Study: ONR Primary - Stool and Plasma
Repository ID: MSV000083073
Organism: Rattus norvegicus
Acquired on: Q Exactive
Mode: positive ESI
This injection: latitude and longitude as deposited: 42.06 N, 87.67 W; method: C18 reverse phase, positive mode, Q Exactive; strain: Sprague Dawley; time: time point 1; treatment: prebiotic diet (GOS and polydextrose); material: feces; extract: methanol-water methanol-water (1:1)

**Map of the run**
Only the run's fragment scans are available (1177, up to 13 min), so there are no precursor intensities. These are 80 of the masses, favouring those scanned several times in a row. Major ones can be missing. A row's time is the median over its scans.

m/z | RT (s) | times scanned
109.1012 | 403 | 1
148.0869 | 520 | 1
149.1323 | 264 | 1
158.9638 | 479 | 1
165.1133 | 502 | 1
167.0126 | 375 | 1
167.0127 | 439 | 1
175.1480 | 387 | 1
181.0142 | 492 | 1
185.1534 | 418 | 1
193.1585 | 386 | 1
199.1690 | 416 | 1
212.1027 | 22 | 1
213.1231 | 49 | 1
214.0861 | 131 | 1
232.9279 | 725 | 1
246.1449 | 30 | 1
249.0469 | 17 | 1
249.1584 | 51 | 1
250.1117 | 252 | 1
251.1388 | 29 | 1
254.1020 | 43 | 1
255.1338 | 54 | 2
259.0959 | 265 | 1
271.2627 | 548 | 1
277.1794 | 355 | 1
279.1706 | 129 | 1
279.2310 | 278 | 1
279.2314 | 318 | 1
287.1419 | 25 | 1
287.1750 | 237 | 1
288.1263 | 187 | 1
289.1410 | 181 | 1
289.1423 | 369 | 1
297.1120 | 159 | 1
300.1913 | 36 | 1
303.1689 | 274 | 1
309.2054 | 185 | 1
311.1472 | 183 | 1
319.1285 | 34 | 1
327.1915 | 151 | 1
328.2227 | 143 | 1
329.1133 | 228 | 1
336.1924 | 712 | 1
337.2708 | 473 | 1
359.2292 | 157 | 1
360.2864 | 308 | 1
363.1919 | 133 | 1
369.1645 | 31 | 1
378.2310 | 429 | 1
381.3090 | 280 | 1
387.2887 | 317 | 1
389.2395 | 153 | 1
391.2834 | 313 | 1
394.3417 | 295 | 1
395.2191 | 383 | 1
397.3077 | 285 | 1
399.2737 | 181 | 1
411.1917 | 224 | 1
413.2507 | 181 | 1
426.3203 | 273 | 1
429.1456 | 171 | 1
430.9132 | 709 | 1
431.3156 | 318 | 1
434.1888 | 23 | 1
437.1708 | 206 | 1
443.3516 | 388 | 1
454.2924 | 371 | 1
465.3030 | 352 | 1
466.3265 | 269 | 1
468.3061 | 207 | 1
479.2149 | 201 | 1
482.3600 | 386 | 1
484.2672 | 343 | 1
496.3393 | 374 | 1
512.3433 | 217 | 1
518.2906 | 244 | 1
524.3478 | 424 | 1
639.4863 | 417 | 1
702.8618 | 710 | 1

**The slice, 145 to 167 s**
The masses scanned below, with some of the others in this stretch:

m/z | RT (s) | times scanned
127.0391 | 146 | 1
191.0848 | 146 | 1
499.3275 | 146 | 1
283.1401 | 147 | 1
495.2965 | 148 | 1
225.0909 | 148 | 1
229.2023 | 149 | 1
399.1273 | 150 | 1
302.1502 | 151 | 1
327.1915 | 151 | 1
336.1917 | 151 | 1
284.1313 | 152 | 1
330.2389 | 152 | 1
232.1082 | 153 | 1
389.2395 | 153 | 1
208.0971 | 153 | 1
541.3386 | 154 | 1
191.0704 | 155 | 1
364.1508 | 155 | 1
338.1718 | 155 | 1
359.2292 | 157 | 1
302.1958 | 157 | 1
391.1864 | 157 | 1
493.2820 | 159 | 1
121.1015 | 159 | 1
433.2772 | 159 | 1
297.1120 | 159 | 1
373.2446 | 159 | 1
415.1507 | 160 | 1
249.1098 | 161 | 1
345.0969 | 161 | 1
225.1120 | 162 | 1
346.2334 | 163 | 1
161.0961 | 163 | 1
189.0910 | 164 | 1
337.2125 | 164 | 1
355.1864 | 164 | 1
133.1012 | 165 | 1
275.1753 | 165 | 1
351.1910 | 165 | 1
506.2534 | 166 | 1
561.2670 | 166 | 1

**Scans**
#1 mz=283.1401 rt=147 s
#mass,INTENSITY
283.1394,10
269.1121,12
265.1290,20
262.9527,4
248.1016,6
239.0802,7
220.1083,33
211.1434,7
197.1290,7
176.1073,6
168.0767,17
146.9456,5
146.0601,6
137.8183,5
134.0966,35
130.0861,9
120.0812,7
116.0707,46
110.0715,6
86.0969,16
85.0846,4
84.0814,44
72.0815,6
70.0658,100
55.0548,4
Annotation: Tentative composition C12H19N4O4+. Confidence 0.65.
Peak formulas, by exact mass: 283.1394 precursor; 265.1290 C12H17N4O3+ (loss of H2O); 220.1083 C11H14N3O2+ (loss of CH5NO2); 197.1290 C10H17N2O2+ (loss of C2H2N2O2); 176.1073 C11H14NO+; 168.0767 C7H10N3O2+; 146.0601 C9H8NO+; 134.0966 C9H12N+; 130.0861 C6H12NO2+; 120.0812 C8H10N+; 116.0707 C5H10NO2+; 110.0715 C5H8N3+; 86.0969 C5H12N+; 84.0814 C5H10N+; 72.0815 C4H10N+; 70.0658 C4H8N+; 55.0548 C4H7+

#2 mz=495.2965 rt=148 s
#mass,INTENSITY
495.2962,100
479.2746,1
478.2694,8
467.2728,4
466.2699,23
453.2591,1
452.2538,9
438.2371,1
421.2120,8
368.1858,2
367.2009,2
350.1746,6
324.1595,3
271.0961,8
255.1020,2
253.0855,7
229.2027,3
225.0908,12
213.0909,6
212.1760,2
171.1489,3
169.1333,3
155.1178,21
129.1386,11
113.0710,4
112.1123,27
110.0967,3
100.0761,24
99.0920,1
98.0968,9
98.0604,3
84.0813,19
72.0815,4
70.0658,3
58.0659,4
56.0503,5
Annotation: Ion C28H39N4O4+, likely [M+H]+ of C28H38N4O4; structure open. Confidence 0.98. Likely class: Macrolactams.
Structure candidates for C28H38N4O4 [M+H]+, most likely first: 0.18 O=C1CC2NCCCNCCCCN(CCCN1)C(=O)CCc1ccc(O)c(c1)Oc1ccc2cc1 (in silico); 0.82 none of these
Peak formulas, by exact mass: 495.2962 precursor; 478.2694 C28H36N3O4+ (loss of NH3); 466.2699 C27H36N3O4+ (loss of CH3N); 452.2538 C26H34N3O4+ (loss of C2H5N); 421.2120 C25H29N2O4+ (loss of C3H10N2); 368.1858 C22H26NO4+; 367.2009 C22H27N2O3+; 350.1746 C22H24NO3+; 324.1595 C20H22NO3+; 271.0961 C16H15O4+; 255.1020 C16H15O3+; 253.0855 C16H13O3+; 229.2027 C11H25N4O+; 225.0908 C15H13O2+; 213.0909 C14H13O2+; 212.1760 C11H22N3O+; 171.1489 C9H19N2O+; 169.1333 C9H17N2O+; 155.1178 C8H15N2O+; 129.1386 C7H17N2+; 113.0710 C5H9N2O+; 112.1123 C7H14N+; 110.0967 C7H12N+; 100.0761 C5H10NO+; 99.0920 C5H11N2+; 98.0968 C6H12N+; 98.0604 C5H8NO+; 84.0813 C5H10N+; 72.0815 C4H10N+; 70.0658 C4H8N+; 58.0659 C3H8N+; 56.0503 C3H6N+

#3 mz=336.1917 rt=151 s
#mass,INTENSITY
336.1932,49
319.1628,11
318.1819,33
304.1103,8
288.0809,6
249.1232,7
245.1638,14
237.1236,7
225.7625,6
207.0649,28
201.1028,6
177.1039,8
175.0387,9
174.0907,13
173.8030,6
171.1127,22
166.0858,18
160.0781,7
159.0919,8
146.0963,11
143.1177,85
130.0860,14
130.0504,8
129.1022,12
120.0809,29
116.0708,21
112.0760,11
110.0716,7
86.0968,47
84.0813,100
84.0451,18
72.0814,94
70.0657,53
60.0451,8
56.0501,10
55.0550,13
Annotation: Tentative composition C17H26N3O4+. Confidence 0.50.
Peak formulas, by exact mass: 336.1932 precursor; 318.1819 C17H24N3O3+ (loss of H2O); 249.1232 C13H17N2O3+ (loss of C4H9NO); 237.1236 C12H17N2O3+ (loss of C5H9NO); 207.0649 C11H11O4+; 201.1028 C12H13N2O+; 175.0387 C10H7O3+; 174.0907 C11H12NO+; 171.1127 C8H15N2O2+; 166.0858 C9H12NO2+; 159.0919 C10H11N2+; 146.0963 C10H12N+; 143.1177 C7H15N2O+; 130.0860 C6H12NO2+; 130.0504 C5H8NO3+; 129.1022 C6H13N2O+; 120.0809 C8H10N+; 116.0708 C5H10NO2+; 112.0760 C6H10NO+; 110.0716 C5H8N3+; 86.0968 C5H12N+; 84.0813 C5H10N+; 84.0451 C4H6NO+; 72.0814 C4H10N+; 70.0657 C4H8N+; 60.0451 C2H6NO+; 56.0501 C3H6N+; 55.0550 C4H7+

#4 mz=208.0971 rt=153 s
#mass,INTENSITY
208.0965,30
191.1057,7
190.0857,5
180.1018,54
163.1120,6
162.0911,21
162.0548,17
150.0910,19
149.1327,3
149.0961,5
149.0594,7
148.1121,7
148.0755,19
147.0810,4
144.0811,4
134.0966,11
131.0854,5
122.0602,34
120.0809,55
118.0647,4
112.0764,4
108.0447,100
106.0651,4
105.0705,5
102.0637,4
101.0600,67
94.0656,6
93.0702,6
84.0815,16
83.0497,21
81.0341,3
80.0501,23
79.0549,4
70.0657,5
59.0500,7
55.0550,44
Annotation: The ion is C11H14NO3+. Confidence 0.99.
Structure candidates, most likely first: 0.06 5-[2-formyl-5-(hydroxymethyl)pyrrol-1-yl]pentanoic acid, O=Cc1ccc(CO)n1CCCCC(=O)O as [M+H-H2O]+ (in silico); 0.06 CC(C)C1C(=O)OCc2ccc(C=O)n21 as [M+H]+; 0.03 CC(CC(=O)O)Cn1c(C=O)ccc1CO as [M+H-H2O]+ (in silico); 0.85 none of these
Peak formulas, by exact mass: 208.0965 precursor; 190.0857 C11H12NO2+ (loss of H2O); 180.1018 C10H14NO2+ (loss of CO); 162.0911 C10H12NO+ (loss of CH2O2); 162.0548 C9H8NO2+ (loss of C2H6O); 150.0910 C9H12NO+ (loss of C2H2O2); 149.0961 C10H13O+ (loss of CHNO2); 149.0594 C9H9O2+ (loss of C2H5NO); 148.0755 C9H10NO+ (loss of C2H4O2); 134.0966 C9H12N+ (loss of C2H2O3); 131.0854 C10H11+ (loss of CH3NO3); 122.0602 C7H8NO+ (loss of C4H6O2); 120.0809 C8H10N+ (loss of C3H4O3); 112.0764 C6H10NO+ (loss of C5H4O2); 108.0447 C6H6NO+; 105.0705 C8H9+; 101.0600 C5H9O2+; 94.0656 C6H8N+; 93.0702 C7H9+; 84.0815 C5H10N+; 83.0497 C5H7O+; 80.0501 C5H6N+; 70.0657 C4H8N+; 59.0500 C3H7O+; 55.0550 C4H7+

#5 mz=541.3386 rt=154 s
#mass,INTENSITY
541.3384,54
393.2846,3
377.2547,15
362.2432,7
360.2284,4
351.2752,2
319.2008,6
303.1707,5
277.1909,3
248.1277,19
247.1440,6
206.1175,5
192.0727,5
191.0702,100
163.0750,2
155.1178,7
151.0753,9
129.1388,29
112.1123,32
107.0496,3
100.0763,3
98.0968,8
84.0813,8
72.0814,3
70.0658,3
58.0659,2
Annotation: Ion C30H45N4O5+, likely [M+H]+ of C30H44N4O5; structure open. Confidence 0.90.
Peak formulas, by exact mass: 541.3384 precursor; 377.2547 C20H33N4O3+; 362.2432 C20H32N3O3+; 319.2008 C18H27N2O3+; 303.1707 C17H23N2O3+; 248.1277 C14H18NO3+; 247.1440 C14H19N2O2+; 206.1175 C12H16NO2+; 191.0702 C11H11O3+; 155.1178 C8H15N2O+; 151.0753 C9H11O2+; 129.1388 C7H17N2+; 112.1123 C7H14N+; 98.0968 C6H12N+; 84.0813 C5H10N+

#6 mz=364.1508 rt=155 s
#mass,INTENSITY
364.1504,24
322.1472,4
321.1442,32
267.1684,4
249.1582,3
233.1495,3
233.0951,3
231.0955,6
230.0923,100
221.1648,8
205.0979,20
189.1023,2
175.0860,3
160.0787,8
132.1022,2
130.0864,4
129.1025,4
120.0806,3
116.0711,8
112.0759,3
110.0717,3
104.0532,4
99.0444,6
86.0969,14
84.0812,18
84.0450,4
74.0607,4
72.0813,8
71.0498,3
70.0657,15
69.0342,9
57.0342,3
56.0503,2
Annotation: The ion is C20H23NNaO4+. This ion alone may not settle the call. Confidence 0.94.
Peak formulas, by exact mass: 364.1504 precursor; 230.0923 C12H15NaO3+•; 130.0864 C6H12NO2+; 116.0711 C5H10NO2+; 99.0444 C5H7O2+; 86.0969 C5H12N+; 84.0812 C5H10N+; 84.0450 C4H6NO+; 72.0813 C4H10N+; 70.0657 C4H8N+; 69.0342 C4H5O+

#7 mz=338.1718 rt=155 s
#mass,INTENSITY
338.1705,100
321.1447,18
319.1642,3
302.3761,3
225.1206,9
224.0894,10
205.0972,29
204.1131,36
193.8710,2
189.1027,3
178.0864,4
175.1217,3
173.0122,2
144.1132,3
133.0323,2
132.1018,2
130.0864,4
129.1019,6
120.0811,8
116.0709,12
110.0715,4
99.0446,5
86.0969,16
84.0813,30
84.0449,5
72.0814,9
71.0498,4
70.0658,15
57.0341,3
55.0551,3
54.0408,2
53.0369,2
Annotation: Candidate ion formulas, none certain: C14H21FN7O2+, score 0.69; C16H24N3O5+, score 0.31. The first would be C14H20FN7O2 as [M+H]+. Under C14H21FN7O2+: peaks explained: 224.0894 C7H10N7O2+, 205.0972 C11H13N2O2+, 204.1131 C11H14N3O+, 178.0864 C10H12NO2+, 144.1132 C6H14N3O+, 132.1018 C6H14NO2+, 130.0864 C6H12NO2+, 129.1019 C6H13N2O+, 120.0811 C8H10N+, 116.0709 C5H10NO2+, 110.0715 C5H8N3+, 99.0446 C5H7O2+, 86.0969 C5H12N+, 84.0813 C5H10N+, 84.0449 C4H6NO+, 72.0814 C4H10N+, 71.0498 C4H7O+, 70.0658 C4H8N+, 57.0341 C3H5O+, 55.0551 C4H7+.

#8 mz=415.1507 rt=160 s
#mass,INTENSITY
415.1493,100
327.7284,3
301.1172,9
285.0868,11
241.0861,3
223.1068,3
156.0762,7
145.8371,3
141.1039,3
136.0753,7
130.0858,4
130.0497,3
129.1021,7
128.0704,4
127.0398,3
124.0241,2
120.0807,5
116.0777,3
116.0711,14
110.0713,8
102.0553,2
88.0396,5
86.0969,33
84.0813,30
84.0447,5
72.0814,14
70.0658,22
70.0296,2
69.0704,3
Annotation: By mass alone: 130.0497 C5H8NO3+, 127.0398 C6H7O3+, 120.0807 C8H10N+, 116.0711 C5H10NO2+, 110.0713 C5H8N3+, 102.0553 C4H8NO2+, 88.0396 C3H6NO2+, 86.0969 C5H12N+, 84.0813 C5H10N+, 84.0447 C4H6NO+, 72.0814 C4H10N+, 70.0658 C4H8N+, 70.0296 C3H4NO+, 69.0704 C5H9+. Candidate ion formulas, none certain: C22H19N6O3+, score 0.16.

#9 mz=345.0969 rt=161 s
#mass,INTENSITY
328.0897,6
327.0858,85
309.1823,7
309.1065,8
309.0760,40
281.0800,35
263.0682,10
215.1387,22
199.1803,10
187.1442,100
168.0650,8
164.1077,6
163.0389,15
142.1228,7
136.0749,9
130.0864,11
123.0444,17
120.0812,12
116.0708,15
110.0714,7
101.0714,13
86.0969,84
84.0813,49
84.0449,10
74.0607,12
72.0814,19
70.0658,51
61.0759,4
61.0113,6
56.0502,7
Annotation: Mass differences fit 2 H2O to 309.0760. By mass alone: 164.1077 C10H14NO+, 142.1228 C8H16NO+, 130.0864 C6H12NO2+, 123.0444 C7H7O2+, 120.0812 C8H10N+, 116.0708 C5H10NO2+, 110.0714 C5H8N3+, 101.0714 C4H9N2O+, 86.0969 C5H12N+, 84.0813 C5H10N+, 84.0449 C4H6NO+, 74.0607 C3H8NO+, 72.0814 C4H10N+, 70.0658 C4H8N+, 56.0502 C3H6N+.

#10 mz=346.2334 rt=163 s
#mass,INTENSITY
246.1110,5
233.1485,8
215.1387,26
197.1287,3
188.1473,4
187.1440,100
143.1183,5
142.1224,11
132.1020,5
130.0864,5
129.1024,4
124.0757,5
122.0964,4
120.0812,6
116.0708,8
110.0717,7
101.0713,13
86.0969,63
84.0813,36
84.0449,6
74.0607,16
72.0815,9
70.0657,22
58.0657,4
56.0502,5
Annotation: Ion C16H32N3O5+, likely [M+H]+ of C16H31N3O5; structure open. Confidence 0.99. Likely class: Polypeptides.
Structure candidates for C16H31N3O5 [M+H]+, most likely first: 0.18 Thr-Ile-Ile, CCC(C)C(NC(=O)C(NC(=O)C(N)C(C)O)C(C)CC)C(=O)O; 0.05 Thr-Leu-Ile, CCC(C)C(NC(=O)C(CC(C)C)NC(=O)C(N)C(C)O)C(=O)O; 0.04 Thr-Ile-Leu, CCC(C)C(NC(=O)C(N)C(C)O)C(=O)NC(CC(C)C)C(=O)O; 0.73 none of these
Peak formulas, by exact mass: 215.1387 C10H19N2O3+; 187.1440 C9H19N2O2+; 143.1183 C7H15N2O+; 142.1224 C8H16NO+; 132.1020 C6H14NO2+; 130.0864 C6H12NO2+; 129.1024 C6H13N2O+; 124.0757 C7H10NO+; 120.0812 C8H10N+; 116.0708 C5H10NO2+; 110.0717 C5H8N3+; 101.0713 C4H9N2O+; 86.0969 C5H12N+; 84.0813 C5H10N+; 84.0449 C4H6NO+; 74.0607 C3H8NO+; 72.0815 C4H10N+; 70.0657 C4H8N+; 56.0502 C3H6N+

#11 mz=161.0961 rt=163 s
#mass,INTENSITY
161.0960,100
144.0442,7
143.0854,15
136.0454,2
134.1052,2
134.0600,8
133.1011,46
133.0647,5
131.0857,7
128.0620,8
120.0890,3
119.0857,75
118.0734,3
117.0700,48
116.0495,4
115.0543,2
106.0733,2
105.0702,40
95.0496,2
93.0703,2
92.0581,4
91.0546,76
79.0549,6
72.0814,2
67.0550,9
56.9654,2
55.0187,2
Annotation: The ion is C11H13O+. Confidence 1.00.
Peak formulas, by exact mass: 161.0960 precursor; 143.0854 C11H11+ (loss of H2O); 133.1011 C10H13+ (loss of CO); 133.0647 C9H9O+ (loss of C2H4); 131.0857 C10H11+ (loss of CH2O); 128.0620 C10H8+•; 119.0857 C9H11+ (loss of C2H2O); 117.0700 C9H9+ (loss of C2H4O); 105.0702 C8H9+ (loss of C3H4O); 91.0546 C7H7+ (loss of C4H6O); 79.0549 C6H7+ (loss of C5H6O); 67.0550 C5H7+ (loss of C6H6O)

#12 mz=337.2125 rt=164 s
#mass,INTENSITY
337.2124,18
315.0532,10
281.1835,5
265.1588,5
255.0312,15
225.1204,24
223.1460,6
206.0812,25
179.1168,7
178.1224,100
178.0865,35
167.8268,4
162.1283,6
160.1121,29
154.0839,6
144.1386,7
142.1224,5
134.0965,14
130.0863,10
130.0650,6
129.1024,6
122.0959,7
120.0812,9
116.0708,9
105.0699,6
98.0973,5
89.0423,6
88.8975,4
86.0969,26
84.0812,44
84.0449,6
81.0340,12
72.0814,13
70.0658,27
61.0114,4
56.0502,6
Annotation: Ion C18H29N2O4+, likely [M+H]+ of C18H28N2O4; structure open. This scan alone may not settle the call. Confidence 0.74.
Peak formulas, by exact mass: 337.2124 precursor; 206.0812 C11H12NO3+; 178.1224 C11H16NO+; 178.0865 C10H12NO2+; 162.1283 C11H16N+; 160.1121 C11H14N+; 144.1386 C8H18NO+; 142.1224 C8H16NO+; 134.0965 C9H12N+; 130.0863 C6H12NO2+; 130.0650 C9H8N+; 129.1024 C6H13N2O+; 122.0959 C8H12N+; 120.0812 C8H10N+; 116.0708 C5H10NO2+; 105.0699 C8H9+; 98.0973 C6H12N+; 86.0969 C5H12N+; 84.0812 C5H10N+; 84.0449 C4H6NO+; 81.0340 C5H5O+; 72.0814 C4H10N+; 70.0658 C4H8N+; 56.0502 C3H6N+

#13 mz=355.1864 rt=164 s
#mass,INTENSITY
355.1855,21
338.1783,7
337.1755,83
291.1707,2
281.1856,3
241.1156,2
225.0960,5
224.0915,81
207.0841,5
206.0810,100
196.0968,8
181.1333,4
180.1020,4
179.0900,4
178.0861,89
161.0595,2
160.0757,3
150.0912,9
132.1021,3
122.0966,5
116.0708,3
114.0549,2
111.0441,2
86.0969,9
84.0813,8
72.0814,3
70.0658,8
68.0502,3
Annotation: Tentative composition C17H27N2O6+. Confidence 0.54.
Peak formulas, by exact mass: 355.1855 precursor; 337.1755 C17H25N2O5+ (loss of H2O); 224.0915 C11H14NO4+; 206.0810 C11H12NO3+; 196.0968 C10H14NO3+; 178.0861 C10H12NO2+; 150.0912 C9H12NO+; 122.0966 C8H12N+; 86.0969 C5H12N+; 84.0813 C5H10N+; 70.0658 C4H8N+

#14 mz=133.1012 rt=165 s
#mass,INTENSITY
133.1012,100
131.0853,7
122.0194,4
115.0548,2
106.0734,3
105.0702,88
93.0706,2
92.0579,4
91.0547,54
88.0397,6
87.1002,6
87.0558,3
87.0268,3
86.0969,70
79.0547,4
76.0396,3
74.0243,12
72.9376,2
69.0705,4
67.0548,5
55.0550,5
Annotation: Mass differences fit C2H4 to 105.0702, C3H6 to 91.0547. By mass alone: 131.0853 C10H11+, 105.0702 C8H9+, 91.0547 C7H7+, 67.0548 C5H7+, 55.0550 C4H7+.

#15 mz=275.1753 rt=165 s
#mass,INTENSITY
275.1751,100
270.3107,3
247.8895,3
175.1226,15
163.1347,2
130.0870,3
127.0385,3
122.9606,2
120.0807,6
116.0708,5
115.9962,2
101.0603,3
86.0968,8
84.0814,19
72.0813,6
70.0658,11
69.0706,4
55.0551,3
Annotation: Tentative composition C16H23N2O2+. This ion alone may not settle the call. Confidence 0.72.
Peak formulas, by exact mass: 275.1751 precursor; 175.1226 C11H15N2+; 130.0870 C6H12NO2+; 120.0807 C8H10N+; 116.0708 C5H10NO2+; 101.0603 C5H9O2+; 86.0968 C5H12N+; 84.0814 C5H10N+; 72.0813 C4H10N+; 70.0658 C4H8N+; 69.0706 C5H9+; 55.0551 C4H7+

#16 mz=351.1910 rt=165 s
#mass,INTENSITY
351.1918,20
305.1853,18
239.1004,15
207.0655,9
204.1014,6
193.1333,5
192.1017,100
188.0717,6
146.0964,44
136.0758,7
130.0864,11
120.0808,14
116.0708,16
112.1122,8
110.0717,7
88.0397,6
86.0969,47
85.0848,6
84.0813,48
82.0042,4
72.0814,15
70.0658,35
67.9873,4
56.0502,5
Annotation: Ion C18H27N2O5+, likely [M+H]+ of C18H26N2O5; structure open. Confidence 0.85. Likely class: Carboxylic acids and derivatives.
Structure candidates for C18H26N2O5 [M+H]+, most likely first: 0.09 CC(C)CC(NC(=O)C(C)NC(Cc1ccccc1)C(=O)O)C(=O)O (in silico); 0.03 CCC(C)C(NC(=O)C(C)NC(Cc1ccccc1)C(=O)O)C(=O)O (in silico); 0.88 none of these
Peak formulas, by exact mass: 351.1918 precursor; 305.1853 C17H25N2O3+ (loss of CH2O2); 207.0655 C11H11O4+; 204.1014 C12H14NO2+; 193.1333 C11H17N2O+; 192.1017 C11H14NO2+; 188.0717 C11H10NO2+; 146.0964 C10H12N+; 136.0758 C8H10NO+; 130.0864 C6H12NO2+; 120.0808 C8H10N+; 116.0708 C5H10NO2+; 112.1122 C7H14N+; 88.0397 C3H6NO2+; 86.0969 C5H12N+; 84.0813 C5H10N+; 72.0814 C4H10N+; 70.0658 C4H8N+; 56.0502 C3H6N+

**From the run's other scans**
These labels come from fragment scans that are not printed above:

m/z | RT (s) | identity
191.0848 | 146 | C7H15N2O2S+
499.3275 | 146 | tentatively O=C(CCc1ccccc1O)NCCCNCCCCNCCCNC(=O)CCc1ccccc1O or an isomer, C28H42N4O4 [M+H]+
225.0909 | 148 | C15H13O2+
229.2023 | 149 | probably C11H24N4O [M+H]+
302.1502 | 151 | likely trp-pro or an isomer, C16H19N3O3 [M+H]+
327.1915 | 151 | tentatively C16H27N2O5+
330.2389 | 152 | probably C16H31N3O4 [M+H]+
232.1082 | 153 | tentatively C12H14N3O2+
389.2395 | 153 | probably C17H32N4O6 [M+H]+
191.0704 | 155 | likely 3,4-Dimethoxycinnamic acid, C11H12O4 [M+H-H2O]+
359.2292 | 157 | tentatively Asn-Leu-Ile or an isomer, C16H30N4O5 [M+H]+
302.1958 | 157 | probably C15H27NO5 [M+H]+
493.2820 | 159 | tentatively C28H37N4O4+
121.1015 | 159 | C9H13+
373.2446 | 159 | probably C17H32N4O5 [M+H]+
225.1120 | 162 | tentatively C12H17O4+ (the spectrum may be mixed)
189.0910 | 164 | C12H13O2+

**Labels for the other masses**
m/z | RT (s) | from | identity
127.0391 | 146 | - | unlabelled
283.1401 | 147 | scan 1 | tentatively C12H19N4O4+
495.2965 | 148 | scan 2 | probably C28H38N4O4 [M+H]+
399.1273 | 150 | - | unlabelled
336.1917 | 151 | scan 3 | tentatively C17H26N3O4+
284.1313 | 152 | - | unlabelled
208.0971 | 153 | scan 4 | C11H14NO3+
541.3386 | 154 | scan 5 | probably C30H44N4O5 [M+H]+
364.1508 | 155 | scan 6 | probably C20H23NNaO4+
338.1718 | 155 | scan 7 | unlabelled
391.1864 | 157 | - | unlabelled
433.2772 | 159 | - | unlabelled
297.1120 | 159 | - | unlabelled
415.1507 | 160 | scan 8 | unlabelled
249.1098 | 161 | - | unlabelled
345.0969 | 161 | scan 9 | unlabelled
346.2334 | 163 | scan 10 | probably C16H31N3O5 [M+H]+
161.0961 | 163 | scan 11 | C11H13O+
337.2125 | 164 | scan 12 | probably C18H28N2O4 [M+H]+
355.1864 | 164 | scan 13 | tentatively C17H27N2O6+
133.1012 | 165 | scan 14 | unlabelled
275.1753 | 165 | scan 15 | tentatively C16H23N2O2+
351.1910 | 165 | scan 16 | probably C18H26N2O5 [M+H]+
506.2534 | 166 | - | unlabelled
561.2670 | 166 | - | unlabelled